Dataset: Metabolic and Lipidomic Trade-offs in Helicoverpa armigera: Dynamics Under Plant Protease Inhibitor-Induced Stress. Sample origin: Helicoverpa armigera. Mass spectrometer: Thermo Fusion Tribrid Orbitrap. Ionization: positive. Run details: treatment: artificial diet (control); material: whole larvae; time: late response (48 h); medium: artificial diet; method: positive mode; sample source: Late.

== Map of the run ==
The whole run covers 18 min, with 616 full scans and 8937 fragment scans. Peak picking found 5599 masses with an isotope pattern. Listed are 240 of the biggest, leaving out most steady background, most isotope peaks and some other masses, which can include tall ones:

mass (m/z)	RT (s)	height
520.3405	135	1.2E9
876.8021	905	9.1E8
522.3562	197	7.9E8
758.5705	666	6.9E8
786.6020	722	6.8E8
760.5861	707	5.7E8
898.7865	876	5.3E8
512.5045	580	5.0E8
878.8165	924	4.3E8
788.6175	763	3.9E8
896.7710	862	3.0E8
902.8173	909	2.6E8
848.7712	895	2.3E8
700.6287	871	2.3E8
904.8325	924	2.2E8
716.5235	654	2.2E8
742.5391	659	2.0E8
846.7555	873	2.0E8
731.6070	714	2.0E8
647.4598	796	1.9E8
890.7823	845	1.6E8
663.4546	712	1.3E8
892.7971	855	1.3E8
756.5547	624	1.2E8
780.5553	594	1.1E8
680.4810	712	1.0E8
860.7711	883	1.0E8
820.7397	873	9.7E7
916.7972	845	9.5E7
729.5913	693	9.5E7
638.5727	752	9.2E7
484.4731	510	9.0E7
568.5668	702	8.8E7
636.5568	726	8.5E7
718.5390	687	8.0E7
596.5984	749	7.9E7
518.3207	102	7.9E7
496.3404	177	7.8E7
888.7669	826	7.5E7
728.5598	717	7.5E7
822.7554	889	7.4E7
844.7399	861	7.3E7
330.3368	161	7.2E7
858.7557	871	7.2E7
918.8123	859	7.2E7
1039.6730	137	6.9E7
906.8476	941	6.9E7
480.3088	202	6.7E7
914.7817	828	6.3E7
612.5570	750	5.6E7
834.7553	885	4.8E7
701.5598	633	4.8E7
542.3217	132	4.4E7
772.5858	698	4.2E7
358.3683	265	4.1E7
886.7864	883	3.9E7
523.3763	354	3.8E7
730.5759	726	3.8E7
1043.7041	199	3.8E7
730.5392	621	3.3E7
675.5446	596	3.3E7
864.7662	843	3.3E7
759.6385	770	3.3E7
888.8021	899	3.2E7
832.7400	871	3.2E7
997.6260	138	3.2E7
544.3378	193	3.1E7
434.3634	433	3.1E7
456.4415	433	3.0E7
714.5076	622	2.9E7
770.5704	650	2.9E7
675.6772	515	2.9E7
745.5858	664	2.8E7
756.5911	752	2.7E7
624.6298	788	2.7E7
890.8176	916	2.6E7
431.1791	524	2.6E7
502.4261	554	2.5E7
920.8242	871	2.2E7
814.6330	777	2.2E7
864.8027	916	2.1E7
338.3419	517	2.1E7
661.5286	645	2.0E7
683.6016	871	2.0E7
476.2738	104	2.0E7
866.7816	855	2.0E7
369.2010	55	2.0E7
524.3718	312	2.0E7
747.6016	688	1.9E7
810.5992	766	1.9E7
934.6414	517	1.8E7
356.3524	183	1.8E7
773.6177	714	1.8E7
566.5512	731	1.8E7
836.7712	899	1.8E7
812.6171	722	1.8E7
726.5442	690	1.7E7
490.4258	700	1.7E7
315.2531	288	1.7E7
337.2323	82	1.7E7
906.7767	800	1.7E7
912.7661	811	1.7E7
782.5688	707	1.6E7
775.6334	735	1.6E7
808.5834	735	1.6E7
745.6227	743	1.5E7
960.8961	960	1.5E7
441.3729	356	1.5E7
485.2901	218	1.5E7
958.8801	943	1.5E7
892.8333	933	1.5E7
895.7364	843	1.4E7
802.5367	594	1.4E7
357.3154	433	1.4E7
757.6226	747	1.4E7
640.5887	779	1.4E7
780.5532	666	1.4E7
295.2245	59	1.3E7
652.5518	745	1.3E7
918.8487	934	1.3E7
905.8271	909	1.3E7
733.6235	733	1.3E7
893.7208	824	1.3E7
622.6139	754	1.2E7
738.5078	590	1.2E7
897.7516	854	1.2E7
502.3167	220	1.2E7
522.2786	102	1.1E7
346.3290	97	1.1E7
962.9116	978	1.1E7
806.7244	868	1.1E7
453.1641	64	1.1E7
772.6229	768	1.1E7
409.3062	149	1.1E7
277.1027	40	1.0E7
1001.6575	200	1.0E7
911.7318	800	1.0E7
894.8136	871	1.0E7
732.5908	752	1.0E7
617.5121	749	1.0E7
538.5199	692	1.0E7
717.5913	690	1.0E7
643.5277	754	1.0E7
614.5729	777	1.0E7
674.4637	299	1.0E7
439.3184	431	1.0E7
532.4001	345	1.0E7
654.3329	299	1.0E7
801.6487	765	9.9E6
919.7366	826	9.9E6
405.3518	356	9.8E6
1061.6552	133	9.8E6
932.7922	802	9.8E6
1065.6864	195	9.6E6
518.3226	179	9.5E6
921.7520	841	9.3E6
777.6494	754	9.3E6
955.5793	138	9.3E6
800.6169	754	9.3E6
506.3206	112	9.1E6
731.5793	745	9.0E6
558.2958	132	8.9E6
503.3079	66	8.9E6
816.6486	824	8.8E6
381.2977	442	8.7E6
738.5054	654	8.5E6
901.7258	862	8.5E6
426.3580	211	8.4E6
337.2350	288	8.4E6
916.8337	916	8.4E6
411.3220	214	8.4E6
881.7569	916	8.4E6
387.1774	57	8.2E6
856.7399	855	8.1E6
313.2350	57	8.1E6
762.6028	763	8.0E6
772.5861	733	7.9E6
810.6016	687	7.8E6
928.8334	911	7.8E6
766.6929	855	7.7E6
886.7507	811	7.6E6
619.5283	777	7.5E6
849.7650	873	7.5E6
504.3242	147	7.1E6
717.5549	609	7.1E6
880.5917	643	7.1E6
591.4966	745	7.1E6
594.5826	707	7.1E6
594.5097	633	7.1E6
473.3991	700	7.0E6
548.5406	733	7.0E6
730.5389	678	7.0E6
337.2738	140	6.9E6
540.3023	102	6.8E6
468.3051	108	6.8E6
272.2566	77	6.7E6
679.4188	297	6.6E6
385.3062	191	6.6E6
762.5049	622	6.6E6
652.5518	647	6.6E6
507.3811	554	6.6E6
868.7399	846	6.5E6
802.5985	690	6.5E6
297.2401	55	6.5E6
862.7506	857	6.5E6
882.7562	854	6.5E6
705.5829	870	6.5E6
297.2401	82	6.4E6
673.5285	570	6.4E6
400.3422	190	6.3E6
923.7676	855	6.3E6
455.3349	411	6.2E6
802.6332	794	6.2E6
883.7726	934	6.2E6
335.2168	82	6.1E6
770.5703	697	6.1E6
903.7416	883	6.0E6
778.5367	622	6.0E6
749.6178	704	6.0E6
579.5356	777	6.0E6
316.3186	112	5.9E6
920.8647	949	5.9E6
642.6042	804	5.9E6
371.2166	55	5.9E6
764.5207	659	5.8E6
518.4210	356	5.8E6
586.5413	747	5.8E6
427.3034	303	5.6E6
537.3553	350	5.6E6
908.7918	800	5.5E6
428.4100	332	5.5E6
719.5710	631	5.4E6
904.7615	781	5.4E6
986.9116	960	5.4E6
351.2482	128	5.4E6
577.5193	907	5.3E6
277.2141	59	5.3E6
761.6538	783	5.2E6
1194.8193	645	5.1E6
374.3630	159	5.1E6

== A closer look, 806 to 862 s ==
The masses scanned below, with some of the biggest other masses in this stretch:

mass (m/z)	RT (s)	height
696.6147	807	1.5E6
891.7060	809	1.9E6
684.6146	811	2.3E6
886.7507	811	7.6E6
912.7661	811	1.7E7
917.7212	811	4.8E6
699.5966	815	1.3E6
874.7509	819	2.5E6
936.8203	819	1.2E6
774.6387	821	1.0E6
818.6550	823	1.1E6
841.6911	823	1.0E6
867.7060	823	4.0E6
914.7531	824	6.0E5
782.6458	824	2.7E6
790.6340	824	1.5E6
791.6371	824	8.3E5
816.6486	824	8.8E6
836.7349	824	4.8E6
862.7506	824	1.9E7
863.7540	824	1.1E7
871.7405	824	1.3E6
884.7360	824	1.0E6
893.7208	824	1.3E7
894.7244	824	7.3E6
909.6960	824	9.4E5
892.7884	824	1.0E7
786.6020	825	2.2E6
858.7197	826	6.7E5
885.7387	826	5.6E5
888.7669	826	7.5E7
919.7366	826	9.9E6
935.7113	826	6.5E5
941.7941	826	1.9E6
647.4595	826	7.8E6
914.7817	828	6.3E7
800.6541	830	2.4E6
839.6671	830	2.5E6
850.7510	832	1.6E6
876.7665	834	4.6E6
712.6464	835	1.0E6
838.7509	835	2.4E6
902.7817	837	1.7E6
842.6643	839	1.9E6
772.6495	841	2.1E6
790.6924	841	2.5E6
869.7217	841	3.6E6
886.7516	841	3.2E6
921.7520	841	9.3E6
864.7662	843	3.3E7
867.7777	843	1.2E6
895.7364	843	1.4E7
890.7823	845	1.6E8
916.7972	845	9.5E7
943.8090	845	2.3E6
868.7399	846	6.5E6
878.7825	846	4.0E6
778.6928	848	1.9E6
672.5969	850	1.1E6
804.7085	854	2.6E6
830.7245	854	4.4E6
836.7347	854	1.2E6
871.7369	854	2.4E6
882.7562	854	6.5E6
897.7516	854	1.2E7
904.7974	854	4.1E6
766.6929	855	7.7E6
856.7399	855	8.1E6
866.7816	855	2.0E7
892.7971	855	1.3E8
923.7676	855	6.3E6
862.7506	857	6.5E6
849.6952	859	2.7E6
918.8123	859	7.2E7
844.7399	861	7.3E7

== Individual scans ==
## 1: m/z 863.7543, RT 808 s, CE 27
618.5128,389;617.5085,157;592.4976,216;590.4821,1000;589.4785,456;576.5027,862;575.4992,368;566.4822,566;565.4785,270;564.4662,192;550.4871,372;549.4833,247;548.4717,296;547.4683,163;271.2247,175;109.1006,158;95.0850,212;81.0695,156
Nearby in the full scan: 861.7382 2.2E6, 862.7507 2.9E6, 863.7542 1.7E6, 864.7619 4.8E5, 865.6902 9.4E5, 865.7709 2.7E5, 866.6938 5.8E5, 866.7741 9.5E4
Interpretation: Tentative composition C53H100NO7+. The selected precursor is its M+1 isotope peak.

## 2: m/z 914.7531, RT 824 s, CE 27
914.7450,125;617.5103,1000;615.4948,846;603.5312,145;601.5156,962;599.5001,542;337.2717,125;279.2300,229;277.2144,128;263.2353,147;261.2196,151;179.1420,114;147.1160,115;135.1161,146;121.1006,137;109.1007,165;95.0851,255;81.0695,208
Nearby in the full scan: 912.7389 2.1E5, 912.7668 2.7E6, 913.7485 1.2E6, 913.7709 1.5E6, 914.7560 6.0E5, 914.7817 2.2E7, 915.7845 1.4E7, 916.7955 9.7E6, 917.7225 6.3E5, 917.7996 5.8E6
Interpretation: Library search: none. No formula scored well. Fragments with one fitting formula: 147.1160 C11H15+, 135.1161 C10H15+, 121.1006 C9H13+, 109.1007 C8H13+, 95.0851 C7H11+, 81.0695 C6H9+. The spectrum may be mixed.

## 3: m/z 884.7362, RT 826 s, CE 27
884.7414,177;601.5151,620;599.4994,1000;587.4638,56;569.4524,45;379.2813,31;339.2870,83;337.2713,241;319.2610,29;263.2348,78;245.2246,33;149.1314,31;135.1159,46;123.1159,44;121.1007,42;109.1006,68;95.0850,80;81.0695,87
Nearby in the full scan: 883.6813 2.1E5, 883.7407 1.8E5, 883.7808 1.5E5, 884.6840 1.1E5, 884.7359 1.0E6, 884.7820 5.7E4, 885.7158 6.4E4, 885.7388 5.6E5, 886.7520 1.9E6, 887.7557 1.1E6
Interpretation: Tentative composition C55H98NO7+.
Peak formulas, by exact mass: m/z 81.0695 C6H9+ | m/z 95.0850 C7H11+ | m/z 109.1006 C8H13+ | m/z 121.1007 C9H13+ | m/z 123.1159 C9H15+ | m/z 135.1159 C10H15+ | m/z 263.2348 C18H31O+ | m/z 337.2713 C21H37O3+ | m/z 339.2870 C21H39O3+ | m/z 569.4524 C37H61O4+ | m/z 587.4638 C37H63O5+ | m/z 599.4994 C39H67O4+ | m/z 601.5151 C39H69O4+

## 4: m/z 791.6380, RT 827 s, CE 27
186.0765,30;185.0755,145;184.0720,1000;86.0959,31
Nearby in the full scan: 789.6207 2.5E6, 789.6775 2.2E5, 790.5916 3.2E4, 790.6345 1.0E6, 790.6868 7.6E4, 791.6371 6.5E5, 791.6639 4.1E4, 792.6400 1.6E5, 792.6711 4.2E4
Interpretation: Ion formula C44H89NO8P+; adduct and structure open. The selected precursor is its M+1 isotope peak.

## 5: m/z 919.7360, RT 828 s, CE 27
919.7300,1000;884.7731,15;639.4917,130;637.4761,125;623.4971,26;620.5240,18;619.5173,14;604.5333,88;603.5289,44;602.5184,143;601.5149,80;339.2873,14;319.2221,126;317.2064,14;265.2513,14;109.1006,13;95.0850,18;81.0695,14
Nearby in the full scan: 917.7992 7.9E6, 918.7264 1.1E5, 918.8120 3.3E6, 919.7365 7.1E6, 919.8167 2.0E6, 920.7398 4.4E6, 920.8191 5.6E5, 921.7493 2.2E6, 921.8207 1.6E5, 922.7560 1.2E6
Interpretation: Tentative composition C57H100NaO7+.
Peak formulas, by exact mass: m/z 81.0695 C6H9+ | m/z 95.0850 C7H11+ | m/z 109.1006 C8H13+ | m/z 265.2513 C18H33O+ | m/z 317.2064 C18H30NaO3+ | m/z 319.2221 C18H32NaO3+ | m/z 339.2873 C21H39O3+ | m/z 637.4761 C39H66NaO5+ | m/z 639.4917 C39H68NaO5+ | m/z 919.7300 precursor

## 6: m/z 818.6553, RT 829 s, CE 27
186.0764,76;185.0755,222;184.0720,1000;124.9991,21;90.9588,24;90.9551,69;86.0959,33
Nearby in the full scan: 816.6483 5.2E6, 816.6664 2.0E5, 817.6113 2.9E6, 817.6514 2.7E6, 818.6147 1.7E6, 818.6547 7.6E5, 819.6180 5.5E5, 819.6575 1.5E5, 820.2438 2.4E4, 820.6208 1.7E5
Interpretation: [M+H]+ of PC 38:1, C46H90NO8P. The selected precursor is its M+2 isotope peak. The spectrum may be mixed.

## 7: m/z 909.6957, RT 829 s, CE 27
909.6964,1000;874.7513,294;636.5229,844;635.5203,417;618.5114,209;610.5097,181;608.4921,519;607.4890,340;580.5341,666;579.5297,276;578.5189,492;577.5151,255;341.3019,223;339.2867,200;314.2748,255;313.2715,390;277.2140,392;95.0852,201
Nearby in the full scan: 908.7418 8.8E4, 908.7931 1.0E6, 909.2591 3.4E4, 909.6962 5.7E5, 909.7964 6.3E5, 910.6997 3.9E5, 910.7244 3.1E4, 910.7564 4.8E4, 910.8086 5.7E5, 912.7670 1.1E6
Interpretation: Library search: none. No formula scored well. Fragments with one fitting formula: 95.0852 C7H11+. The spectrum may be mixed.

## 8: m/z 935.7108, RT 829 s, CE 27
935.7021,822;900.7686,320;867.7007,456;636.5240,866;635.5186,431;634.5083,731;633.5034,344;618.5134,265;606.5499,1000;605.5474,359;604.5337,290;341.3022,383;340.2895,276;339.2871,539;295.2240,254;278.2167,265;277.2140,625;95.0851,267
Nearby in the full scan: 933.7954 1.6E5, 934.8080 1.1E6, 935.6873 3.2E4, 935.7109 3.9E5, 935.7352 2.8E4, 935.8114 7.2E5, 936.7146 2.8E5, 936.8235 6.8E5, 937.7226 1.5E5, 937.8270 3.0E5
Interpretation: Appears at about the same time as scan 5, and the two masses fit one molecule, C57H100O7, as [M+Na]+ there and [M+K]+ here. So this ion is probably C57H100KO7+.
Peak formulas, by exact mass: m/z 95.0851 C7H11+ | m/z 277.2140 C18H29O2+ | m/z 295.2240 C18H31O3+ | m/z 339.2871 C21H39O3+ | m/z 341.3022 C21H41O3+ | m/z 605.5474 C39H73O4+ | m/z 633.5034 C39H69O6+ | m/z 635.5186 C39H71O6+ | m/z 867.7007 C55H95O7+ loss of C2H5K | m/z 935.7021 precursor

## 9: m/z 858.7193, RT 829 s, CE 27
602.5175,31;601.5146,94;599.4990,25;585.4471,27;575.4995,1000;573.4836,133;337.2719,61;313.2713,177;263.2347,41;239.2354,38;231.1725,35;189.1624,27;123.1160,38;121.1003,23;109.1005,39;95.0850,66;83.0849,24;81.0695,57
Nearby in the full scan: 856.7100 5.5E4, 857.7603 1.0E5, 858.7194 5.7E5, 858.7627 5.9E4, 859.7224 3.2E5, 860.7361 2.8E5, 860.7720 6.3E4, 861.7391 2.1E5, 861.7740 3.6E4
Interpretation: Tentative composition C53H96NO7+.
Peak formulas, by exact mass: m/z 81.0695 C6H9+ | m/z 95.0850 C7H11+ | m/z 263.2347 C18H31O+ | m/z 313.2713 C19H37O3+ | m/z 337.2719 C21H37O3+ | m/z 573.4836 C37H65O4+ | m/z 575.4995 C37H67O4+ | m/z 601.5146 C39H69O4+

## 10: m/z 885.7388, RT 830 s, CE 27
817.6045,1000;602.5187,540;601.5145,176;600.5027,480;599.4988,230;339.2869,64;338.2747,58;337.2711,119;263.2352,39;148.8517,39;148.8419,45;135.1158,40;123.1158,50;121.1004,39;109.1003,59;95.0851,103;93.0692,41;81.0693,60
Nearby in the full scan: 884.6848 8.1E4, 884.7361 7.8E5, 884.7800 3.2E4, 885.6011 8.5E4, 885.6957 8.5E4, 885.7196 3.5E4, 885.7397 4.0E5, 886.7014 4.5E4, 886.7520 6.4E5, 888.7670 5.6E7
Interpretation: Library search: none. No formula scored well. Fragments with one fitting formula: 123.1158 C9H15+, 109.1003 C8H13+, 95.0851 C7H11+, 81.0693 C6H9+.

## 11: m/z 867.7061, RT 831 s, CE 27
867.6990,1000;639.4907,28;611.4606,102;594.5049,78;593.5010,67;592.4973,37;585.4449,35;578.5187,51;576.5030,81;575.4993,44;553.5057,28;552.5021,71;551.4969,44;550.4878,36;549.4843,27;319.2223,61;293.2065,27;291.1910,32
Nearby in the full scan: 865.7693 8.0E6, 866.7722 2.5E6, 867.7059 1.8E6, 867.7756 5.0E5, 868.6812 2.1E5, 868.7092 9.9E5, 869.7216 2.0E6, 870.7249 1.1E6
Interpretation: Tentative composition C53H96NaO7+.
Peak formulas, by exact mass: m/z 291.1910 C16H28NaO3+ | m/z 293.2065 C16H30NaO3+ | m/z 319.2223 C18H32NaO3+ | m/z 551.4969 C33H68NaO4+ | m/z 585.4449 C35H62NaO5+ | m/z 611.4606 C37H64NaO5+ | m/z 639.4907 C39H68NaO5+ | m/z 867.6990 precursor

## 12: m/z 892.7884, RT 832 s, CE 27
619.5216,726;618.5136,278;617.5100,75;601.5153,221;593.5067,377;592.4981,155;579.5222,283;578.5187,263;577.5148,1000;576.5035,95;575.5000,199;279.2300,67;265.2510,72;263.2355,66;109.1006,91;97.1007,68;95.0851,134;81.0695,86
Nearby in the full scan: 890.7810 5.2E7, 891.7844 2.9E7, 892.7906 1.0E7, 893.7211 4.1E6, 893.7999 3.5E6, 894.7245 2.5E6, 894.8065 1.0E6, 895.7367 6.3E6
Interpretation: Ion formula C55H104NO7+; adduct and structure open. The selected precursor is its M+2 isotope peak.

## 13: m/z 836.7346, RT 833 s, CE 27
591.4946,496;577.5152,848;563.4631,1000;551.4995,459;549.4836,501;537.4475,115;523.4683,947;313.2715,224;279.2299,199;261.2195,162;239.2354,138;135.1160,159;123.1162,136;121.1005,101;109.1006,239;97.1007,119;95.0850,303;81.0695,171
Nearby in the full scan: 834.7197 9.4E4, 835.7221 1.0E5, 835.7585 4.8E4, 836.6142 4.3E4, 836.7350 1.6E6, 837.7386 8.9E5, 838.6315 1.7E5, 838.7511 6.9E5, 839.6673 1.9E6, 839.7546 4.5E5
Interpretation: Tentative composition C51H98NO7+.
Peak formulas, by exact mass: m/z 81.0695 C6H9+ | m/z 95.0850 C7H11+ | m/z 97.1007 C7H13+ | m/z 109.1006 C8H13+ | m/z 121.1005 C9H13+ | m/z 123.1162 C9H15+ | m/z 135.1160 C10H15+ | m/z 239.2354 C16H31O+ | m/z 261.2195 C18H29O+ | m/z 279.2299 C18H31O2+ | m/z 313.2715 C19H37O3+ | m/z 523.4683 C33H63O4+ | m/z 537.4475 C33H61O5+ | m/z 549.4836 C35H65O4+ | m/z 551.4995 C35H67O4+ | m/z 563.4631 C35H63O5+ | m/z 577.5152 C37H69O4+ | m/z 591.4946 C37H67O5+

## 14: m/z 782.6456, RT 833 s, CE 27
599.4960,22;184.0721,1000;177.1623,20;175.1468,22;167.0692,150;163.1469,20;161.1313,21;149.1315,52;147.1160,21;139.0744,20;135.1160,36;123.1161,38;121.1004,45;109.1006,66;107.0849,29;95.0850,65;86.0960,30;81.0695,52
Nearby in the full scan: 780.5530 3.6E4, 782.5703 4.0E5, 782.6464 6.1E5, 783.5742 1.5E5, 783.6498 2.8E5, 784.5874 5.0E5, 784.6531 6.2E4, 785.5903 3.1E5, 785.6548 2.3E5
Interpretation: Tentative composition C46H89NO6P+. This ion alone may not settle the call.
Peak formulas, by exact mass: m/z 81.0695 C6H9+ | m/z 95.0850 C7H11+ | m/z 109.1006 C8H13+ | m/z 121.1004 C9H13+ | m/z 149.1315 C11H17+ | m/z 167.0692 C9H11O3+ | m/z 184.0721 C5H15NO4P+

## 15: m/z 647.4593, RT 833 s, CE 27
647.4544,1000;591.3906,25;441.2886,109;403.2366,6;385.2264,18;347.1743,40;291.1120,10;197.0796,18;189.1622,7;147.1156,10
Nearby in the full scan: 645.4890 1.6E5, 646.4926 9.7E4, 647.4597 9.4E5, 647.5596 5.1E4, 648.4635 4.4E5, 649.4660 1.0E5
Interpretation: Likely formula C42H63O3P ([M+H]+, ion C42H64O3P+).
Ranked candidates for C42H63O3P [M+H]+: 41% Irgafos 168, CC(C)(C)c1ccc(OP(Oc2ccc(C(C)(C)C)cc2C(C)(C)C)Oc2ccc(C(C)(C)C)cc2C(C)(C)C)c(C(C)(C)C)c1 | 3% tris(3,5-ditert-butylphenyl) phosphite, CC(C)(C)c1cc(OP(Oc2cc(C(C)(C)C)cc(C(C)(C)C)c2)Oc2cc(C(C)(C)C)cc(C(C)(C)C)c2)cc(C(C)(C)C)c1 | 56% something else
Peak formulas, by exact mass: m/z 147.1156 C11H15+ | m/z 189.1622 C14H21+ | m/z 291.1120 C16H20O3P+ | m/z 347.1743 C20H28O3P+ | m/z 403.2366 C24H36O3P+ | m/z 591.3906 C38H56O3P+ loss of C4H8 | m/z 647.4544 precursor

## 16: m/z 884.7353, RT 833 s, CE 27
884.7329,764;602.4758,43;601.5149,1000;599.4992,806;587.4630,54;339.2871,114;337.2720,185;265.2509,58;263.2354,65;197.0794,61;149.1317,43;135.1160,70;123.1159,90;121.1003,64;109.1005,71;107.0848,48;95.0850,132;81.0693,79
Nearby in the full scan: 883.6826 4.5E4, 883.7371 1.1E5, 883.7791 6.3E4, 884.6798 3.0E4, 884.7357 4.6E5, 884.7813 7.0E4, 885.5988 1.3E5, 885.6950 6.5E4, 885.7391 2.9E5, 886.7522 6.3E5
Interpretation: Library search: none. No formula scored well. Fragments with one fitting formula: 135.1160 C10H15+, 123.1159 C9H15+, 121.1003 C9H13+, 109.1005 C8H13+, 95.0850 C7H11+, 81.0693 C6H9+.

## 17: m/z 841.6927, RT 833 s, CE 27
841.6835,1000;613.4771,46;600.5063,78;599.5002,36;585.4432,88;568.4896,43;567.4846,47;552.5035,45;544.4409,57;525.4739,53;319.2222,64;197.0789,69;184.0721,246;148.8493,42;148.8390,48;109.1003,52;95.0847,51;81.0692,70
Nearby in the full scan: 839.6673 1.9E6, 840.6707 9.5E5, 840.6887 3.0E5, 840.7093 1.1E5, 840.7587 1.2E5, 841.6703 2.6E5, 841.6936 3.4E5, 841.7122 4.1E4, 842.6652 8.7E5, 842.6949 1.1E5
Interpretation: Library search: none. No formula scored well. Fragments with one fitting formula: 109.1003 C8H13+, 95.0847 C7H11+, 81.0692 C6H9+.

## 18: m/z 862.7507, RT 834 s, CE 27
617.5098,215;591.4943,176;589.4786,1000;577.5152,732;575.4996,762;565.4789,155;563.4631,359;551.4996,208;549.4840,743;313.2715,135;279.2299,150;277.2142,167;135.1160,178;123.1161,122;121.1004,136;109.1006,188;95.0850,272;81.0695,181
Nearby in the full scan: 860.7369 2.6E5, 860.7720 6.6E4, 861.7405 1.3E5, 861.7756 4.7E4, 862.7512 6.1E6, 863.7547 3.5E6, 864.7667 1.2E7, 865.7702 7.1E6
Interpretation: Tentative composition C53H100NO7+.
Peak formulas, by exact mass: m/z 81.0695 C6H9+ | m/z 95.0850 C7H11+ | m/z 109.1006 C8H13+ | m/z 121.1004 C9H13+ | m/z 123.1161 C9H15+ | m/z 135.1160 C10H15+ | m/z 277.2142 C18H29O2+ | m/z 279.2299 C18H31O2+ | m/z 313.2715 C19H37O3+ | m/z 549.4840 C35H65O4+ | m/z 551.4996 C35H67O4+ | m/z 563.4631 C35H63O5+ | m/z 565.4789 C35H65O5+ | m/z 575.4996 C37H67O4+ | m/z 577.5152 C37H69O4+ | m/z 589.4786 C37H65O5+ | m/z 591.4943 C37H67O5+ | m/z 617.5098 C39H69O5+

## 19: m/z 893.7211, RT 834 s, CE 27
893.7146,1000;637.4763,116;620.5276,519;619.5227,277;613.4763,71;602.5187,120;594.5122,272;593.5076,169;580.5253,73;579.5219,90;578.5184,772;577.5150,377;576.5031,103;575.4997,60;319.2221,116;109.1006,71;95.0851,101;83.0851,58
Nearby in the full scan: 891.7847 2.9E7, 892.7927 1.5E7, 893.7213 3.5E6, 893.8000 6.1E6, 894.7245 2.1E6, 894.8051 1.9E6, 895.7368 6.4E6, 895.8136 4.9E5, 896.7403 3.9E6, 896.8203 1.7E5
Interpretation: Ion formula C55H98NaO7+; adduct and structure open. The spectrum may be mixed.

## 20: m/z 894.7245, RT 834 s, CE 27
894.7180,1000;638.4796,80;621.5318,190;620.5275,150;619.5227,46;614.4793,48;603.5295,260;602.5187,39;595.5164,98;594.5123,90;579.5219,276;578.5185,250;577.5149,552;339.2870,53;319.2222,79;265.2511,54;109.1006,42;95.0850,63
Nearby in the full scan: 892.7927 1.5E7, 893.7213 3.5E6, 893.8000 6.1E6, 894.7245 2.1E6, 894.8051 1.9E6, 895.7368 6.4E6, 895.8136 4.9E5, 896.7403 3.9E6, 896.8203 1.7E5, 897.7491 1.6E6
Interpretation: Tentative composition C55H98NaO7+. The selected precursor is its M+1 isotope peak.

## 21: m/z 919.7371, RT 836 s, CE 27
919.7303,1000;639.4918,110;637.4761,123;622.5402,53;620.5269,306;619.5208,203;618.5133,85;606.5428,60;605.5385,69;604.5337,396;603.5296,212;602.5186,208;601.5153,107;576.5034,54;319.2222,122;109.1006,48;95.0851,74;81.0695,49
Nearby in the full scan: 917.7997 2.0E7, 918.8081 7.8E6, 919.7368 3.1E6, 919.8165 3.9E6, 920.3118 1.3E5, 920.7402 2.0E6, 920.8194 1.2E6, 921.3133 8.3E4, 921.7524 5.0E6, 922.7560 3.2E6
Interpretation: Tentative composition C57H100NaO7+. The spectrum may be mixed.
Peak formulas, by exact mass: m/z 81.0695 C6H9+ | m/z 95.0851 C7H11+ | m/z 109.1006 C8H13+ | m/z 319.2222 C18H32NaO3+ | m/z 637.4761 C39H66NaO5+ | m/z 639.4918 C39H68NaO5+ | m/z 919.7303 precursor

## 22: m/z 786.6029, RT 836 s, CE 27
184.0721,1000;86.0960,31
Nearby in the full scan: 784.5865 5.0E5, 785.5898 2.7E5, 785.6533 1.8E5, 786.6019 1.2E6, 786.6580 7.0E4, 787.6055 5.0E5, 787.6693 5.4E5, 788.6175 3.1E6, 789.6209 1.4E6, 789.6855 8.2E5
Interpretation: Ion formula C44H85NO8P+; adduct and structure open. Class: Glycerophospholipids.
Peak formulas, by exact mass: m/z 184.0721 C5H15NO4P+

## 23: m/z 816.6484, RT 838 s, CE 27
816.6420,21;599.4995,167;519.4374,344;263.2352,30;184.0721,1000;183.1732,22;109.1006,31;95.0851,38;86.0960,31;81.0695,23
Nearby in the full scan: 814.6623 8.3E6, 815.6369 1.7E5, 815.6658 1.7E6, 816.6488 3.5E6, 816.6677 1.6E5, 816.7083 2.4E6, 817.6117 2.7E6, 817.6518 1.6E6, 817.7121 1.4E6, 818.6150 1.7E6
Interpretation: Lipid: PC 38:1 (C46H90NO8P, [M+H]+).
Peak formulas, by exact mass: m/z 184.0721 C5H15NO4P+ | m/z 519.4374 C33H59O4+ | m/z 816.6420 precursor

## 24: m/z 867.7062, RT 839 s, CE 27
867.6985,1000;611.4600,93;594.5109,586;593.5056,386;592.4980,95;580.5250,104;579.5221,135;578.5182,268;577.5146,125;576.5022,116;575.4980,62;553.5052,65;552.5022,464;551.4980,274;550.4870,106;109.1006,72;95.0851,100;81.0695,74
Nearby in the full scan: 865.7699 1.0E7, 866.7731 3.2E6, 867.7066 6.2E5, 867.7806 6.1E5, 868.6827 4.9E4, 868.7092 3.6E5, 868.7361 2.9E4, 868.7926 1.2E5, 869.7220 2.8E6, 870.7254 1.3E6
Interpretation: Tentative composition C53H96NaO7+.

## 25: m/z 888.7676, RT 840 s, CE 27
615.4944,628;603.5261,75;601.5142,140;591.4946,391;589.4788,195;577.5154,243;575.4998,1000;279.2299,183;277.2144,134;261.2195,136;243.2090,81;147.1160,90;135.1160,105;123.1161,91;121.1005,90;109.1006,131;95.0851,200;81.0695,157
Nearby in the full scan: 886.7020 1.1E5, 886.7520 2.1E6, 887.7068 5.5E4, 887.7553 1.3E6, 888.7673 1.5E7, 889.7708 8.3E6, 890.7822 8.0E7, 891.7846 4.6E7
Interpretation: Comes out with scan 19, and the two masses fit one molecule, C55H98O7, as [M+Na]+ there and [M+NH4]+ here. So this ion is probably C55H102NO7+.
Peak formulas, by exact mass: m/z 81.0695 C6H9+ | m/z 95.0851 C7H11+ | m/z 109.1006 C8H13+ | m/z 121.1005 C9H13+ | m/z 123.1161 C9H15+ | m/z 135.1160 C10H15+ | m/z 147.1160 C11H15+ | m/z 243.2090 C18H27+ | m/z 261.2195 C18H29O+ | m/z 277.2144 C18H29O2+ | m/z 279.2299 C18H31O2+ | m/z 575.4998 C37H67O4+ | m/z 577.5154 C37H69O4+ | m/z 589.4788 C37H65O5+ | m/z 591.4946 C37H67O5+ | m/z 601.5142 C39H69O4+ | m/z 615.4944 C39H67O5+

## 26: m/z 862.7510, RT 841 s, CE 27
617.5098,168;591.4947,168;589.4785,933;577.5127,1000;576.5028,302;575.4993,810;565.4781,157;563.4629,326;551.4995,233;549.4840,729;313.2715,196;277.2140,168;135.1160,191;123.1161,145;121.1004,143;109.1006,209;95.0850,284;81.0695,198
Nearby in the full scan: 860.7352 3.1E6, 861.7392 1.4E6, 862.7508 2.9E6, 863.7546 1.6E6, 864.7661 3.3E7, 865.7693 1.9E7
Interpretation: Ion formula C53H100NO7+; adduct and structure open. Class: Glycerolipids.
Peak formulas, by exact mass: m/z 81.0695 C6H9+ | m/z 95.0850 C7H11+ | m/z 109.1006 C8H13+ | m/z 121.1004 C9H13+ | m/z 123.1161 C9H15+ | m/z 135.1160 C10H15+ | m/z 277.2140 C18H29O2+ | m/z 313.2715 C19H37O3+ | m/z 549.4840 C35H65O4+ | m/z 551.4995 C35H67O4+ | m/z 563.4629 C35H63O5+ | m/z 565.4781 C35H65O5+ | m/z 575.4993 C37H67O4+ | m/z 589.4785 C37H65O5+ | m/z 591.4947 C37H67O5+ | m/z 617.5098 C39H69O5+

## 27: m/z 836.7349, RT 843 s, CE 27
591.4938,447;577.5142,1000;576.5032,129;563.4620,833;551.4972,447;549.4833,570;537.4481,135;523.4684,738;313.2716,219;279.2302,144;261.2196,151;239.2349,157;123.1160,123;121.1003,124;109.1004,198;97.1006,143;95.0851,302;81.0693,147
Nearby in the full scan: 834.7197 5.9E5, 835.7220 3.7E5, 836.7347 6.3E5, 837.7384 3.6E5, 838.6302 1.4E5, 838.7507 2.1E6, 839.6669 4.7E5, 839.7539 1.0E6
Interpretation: Tentative composition C51H98NO7+.
Peak formulas, by exact mass: m/z 81.0693 C6H9+ | m/z 95.0851 C7H11+ | m/z 97.1006 C7H13+ | m/z 109.1004 C8H13+ | m/z 121.1003 C9H13+ | m/z 123.1160 C9H15+ | m/z 239.2349 C16H31O+ | m/z 261.2196 C18H29O+ | m/z 279.2302 C18H31O2+ | m/z 313.2716 C19H37O3+ | m/z 523.4684 C33H63O4+ | m/z 537.4481 C33H61O5+ | m/z 549.4833 C35H65O4+ | m/z 563.4620 C35H63O5+ | m/z 577.5142 C37H69O4+ | m/z 591.4938 C37H67O5+

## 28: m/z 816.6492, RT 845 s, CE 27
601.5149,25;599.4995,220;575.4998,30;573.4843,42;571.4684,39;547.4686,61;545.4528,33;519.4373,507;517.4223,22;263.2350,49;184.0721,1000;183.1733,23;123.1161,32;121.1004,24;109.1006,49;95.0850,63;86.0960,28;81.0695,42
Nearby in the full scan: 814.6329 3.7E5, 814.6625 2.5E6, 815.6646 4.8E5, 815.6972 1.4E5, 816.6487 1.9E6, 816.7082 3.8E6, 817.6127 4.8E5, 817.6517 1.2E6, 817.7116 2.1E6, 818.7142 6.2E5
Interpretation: Likely the lipid PC 38:1 (C46H90NO8P, [M+H]+). This scan alone may not settle the call. The spectrum may be mixed.
Peak formulas, by exact mass: m/z 81.0695 C6H9+ | m/z 95.0850 C7H11+ | m/z 109.1006 C8H13+ | m/z 184.0721 C5H15NO4P+ | m/z 263.2350 C18H31O+ | m/z 519.4373 C33H59O4+ | m/z 547.4686 C35H63O4+

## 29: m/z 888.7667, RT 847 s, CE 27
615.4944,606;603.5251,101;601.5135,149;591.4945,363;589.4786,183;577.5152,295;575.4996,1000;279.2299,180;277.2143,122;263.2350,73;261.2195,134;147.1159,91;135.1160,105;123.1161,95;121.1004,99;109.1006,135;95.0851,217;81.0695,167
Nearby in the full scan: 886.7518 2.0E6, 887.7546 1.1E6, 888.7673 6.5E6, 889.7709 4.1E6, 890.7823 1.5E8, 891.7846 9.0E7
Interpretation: This mass peaks at the same time as that of scan 19, and the two masses fit one molecule, C55H98O7, as [M+Na]+ there and [M+NH4]+ here. The ion is then C55H102NO7+.
Peak formulas, by exact mass: m/z 81.0695 C6H9+ | m/z 95.0851 C7H11+ | m/z 109.1006 C8H13+ | m/z 121.1004 C9H13+ | m/z 123.1161 C9H15+ | m/z 135.1160 C10H15+ | m/z 147.1159 C11H15+ | m/z 261.2195 C18H29O+ | m/z 263.2350 C18H31O+ | m/z 277.2143 C18H29O2+ | m/z 279.2299 C18H31O2+ | m/z 575.4996 C37H67O4+ | m/z 577.5152 C37H69O4+ | m/z 589.4786 C37H65O5+ | m/z 591.4945 C37H67O5+ | m/z 601.5135 C39H69O4+ | m/z 615.4944 C39H67O5+

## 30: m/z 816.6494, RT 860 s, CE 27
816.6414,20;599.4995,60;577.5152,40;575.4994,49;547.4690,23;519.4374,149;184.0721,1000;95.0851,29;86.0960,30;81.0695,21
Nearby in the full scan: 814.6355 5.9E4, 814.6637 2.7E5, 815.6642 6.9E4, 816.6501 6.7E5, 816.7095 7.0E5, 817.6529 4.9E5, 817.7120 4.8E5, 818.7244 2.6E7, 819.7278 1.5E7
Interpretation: [M+H]+ of PC 38:1, C46H90NO8P.
Peak formulas, by exact mass: m/z 184.0721 C5H15NO4P+ | m/z 519.4374 C33H59O4+ | m/z 575.4994 C37H67O4+ | m/z 816.6414 precursor

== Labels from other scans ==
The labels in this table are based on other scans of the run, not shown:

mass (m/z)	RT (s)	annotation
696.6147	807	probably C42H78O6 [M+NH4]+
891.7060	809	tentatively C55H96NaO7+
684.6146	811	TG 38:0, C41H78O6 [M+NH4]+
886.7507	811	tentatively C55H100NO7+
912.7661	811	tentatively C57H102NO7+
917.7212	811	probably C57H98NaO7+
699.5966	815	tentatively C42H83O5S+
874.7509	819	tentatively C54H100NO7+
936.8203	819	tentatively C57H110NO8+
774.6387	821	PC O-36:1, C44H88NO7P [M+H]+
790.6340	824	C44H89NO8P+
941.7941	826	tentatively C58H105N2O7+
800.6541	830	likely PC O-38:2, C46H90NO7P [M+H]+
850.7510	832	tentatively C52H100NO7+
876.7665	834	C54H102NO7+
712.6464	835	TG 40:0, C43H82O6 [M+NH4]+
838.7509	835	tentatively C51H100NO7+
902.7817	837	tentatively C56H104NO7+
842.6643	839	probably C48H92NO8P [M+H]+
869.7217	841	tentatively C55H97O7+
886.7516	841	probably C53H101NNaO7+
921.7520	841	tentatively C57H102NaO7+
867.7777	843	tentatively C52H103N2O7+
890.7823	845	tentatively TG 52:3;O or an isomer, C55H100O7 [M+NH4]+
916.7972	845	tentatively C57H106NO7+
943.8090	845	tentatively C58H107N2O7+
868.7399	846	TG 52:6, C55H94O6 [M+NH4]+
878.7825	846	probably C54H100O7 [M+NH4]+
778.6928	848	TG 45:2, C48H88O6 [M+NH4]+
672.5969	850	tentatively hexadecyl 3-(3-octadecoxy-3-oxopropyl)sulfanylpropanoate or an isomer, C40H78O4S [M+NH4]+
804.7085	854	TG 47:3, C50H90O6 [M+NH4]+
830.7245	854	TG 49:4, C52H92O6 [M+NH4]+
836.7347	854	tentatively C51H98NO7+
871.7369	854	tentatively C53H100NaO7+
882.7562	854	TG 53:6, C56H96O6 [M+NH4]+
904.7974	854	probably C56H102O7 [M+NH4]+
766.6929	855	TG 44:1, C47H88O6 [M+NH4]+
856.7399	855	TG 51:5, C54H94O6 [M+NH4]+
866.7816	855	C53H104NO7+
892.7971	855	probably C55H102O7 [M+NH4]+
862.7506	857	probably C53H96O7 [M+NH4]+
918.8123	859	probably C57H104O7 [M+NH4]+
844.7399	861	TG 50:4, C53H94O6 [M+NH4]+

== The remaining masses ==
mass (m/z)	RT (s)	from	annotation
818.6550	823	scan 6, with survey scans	probably an isotope peak of 816.6486
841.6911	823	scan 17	unassigned
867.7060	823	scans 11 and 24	tentatively C53H96NaO7+
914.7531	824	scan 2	unassigned
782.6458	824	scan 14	tentatively C46H89NO6P+
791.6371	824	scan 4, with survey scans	probably an isotope peak of 790.6340
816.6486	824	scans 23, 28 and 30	PC 38:1, C46H90NO8P [M+H]+
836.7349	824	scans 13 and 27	tentatively C51H98NO7+
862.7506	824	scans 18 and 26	tentatively C53H100NO7+
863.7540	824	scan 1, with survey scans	probably an isotope peak of 862.7506
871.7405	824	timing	probably [M+H]+ of the molecule that gives 888.7669 (tentatively C55H98O7)
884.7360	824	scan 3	tentatively C55H98NO7+
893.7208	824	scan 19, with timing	probably [M+Na]+ of the molecule that gives 888.7669 (tentatively C55H98O7)
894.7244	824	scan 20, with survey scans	probably an isotope peak of 893.7208
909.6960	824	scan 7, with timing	probably [M+K]+ of the molecule that gives 888.7669 (tentatively C55H98O7)
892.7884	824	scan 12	perhaps an isotope peak of C55H104NO7+
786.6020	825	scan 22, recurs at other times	C44H85NO8P+ (perhaps background, or a peak's tail)
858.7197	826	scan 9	tentatively C53H96NO7+
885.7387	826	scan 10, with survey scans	probably an isotope peak of 884.7360
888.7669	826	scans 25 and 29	tentatively C55H102NO7+, which with 871.7405, 893.7208 and 909.6960 fits [M+NH4]+ of C55H98O7
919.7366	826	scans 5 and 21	tentatively C57H100NaO7+, which with 914.7817 and 935.7113 fits [M+Na]+ of C57H100O7
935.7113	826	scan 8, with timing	probably [M+K]+ of the molecule that gives 919.7366 (tentatively C57H100O7)
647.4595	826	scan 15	probably C42H63O3P [M+H]+
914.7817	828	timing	probably [M+NH4]+ of the molecule that gives 919.7366 (tentatively C57H100O7)
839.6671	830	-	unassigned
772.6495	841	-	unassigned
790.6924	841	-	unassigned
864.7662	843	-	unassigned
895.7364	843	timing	probably [M+Na]+ of the molecule that gives 890.7823 (tentatively TG 52:3;O or an isomer)
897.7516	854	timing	probably [M+Na]+ of the molecule that gives 892.7971 (C55H102O7)
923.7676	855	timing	probably [M+Na]+ of the molecule that gives 918.8123 (C57H104O7)
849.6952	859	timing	probably [M+Na]+ of the molecule that gives 844.7399 (TG 50:4)

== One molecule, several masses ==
- At 826 s, 4 masses probably come from one molecule, C55H98O7: 888.7669 [M+NH4]+, 871.7405 [M+H]+, 893.7208 [M+Na]+ and 909.6960 [M+K]+.
- At 826 s, 3 masses probably come from one molecule, C57H100O7: 919.7366 [M+Na]+, 914.7817 [M+NH4]+ and 935.7113 [M+K]+.
- At 845 s, 2 masses probably come from one molecule, tentatively TG 52:3;O or an isomer (C55H100O7): 890.7823 [M+NH4]+ and 895.7364 [M+Na]+.
- At 855 s, 2 masses probably come from one molecule, C55H102O7: 892.7971 [M+NH4]+ and 897.7516 [M+Na]+.
- At 859 s, 2 masses probably come from one molecule, C57H104O7: 918.8123 [M+NH4]+ and 923.7676 [M+Na]+.
- At 861 s, 2 masses probably come from one molecule, TG 50:4 (C53H94O6): 844.7399 [M+NH4]+ and 849.6952 [M+Na]+.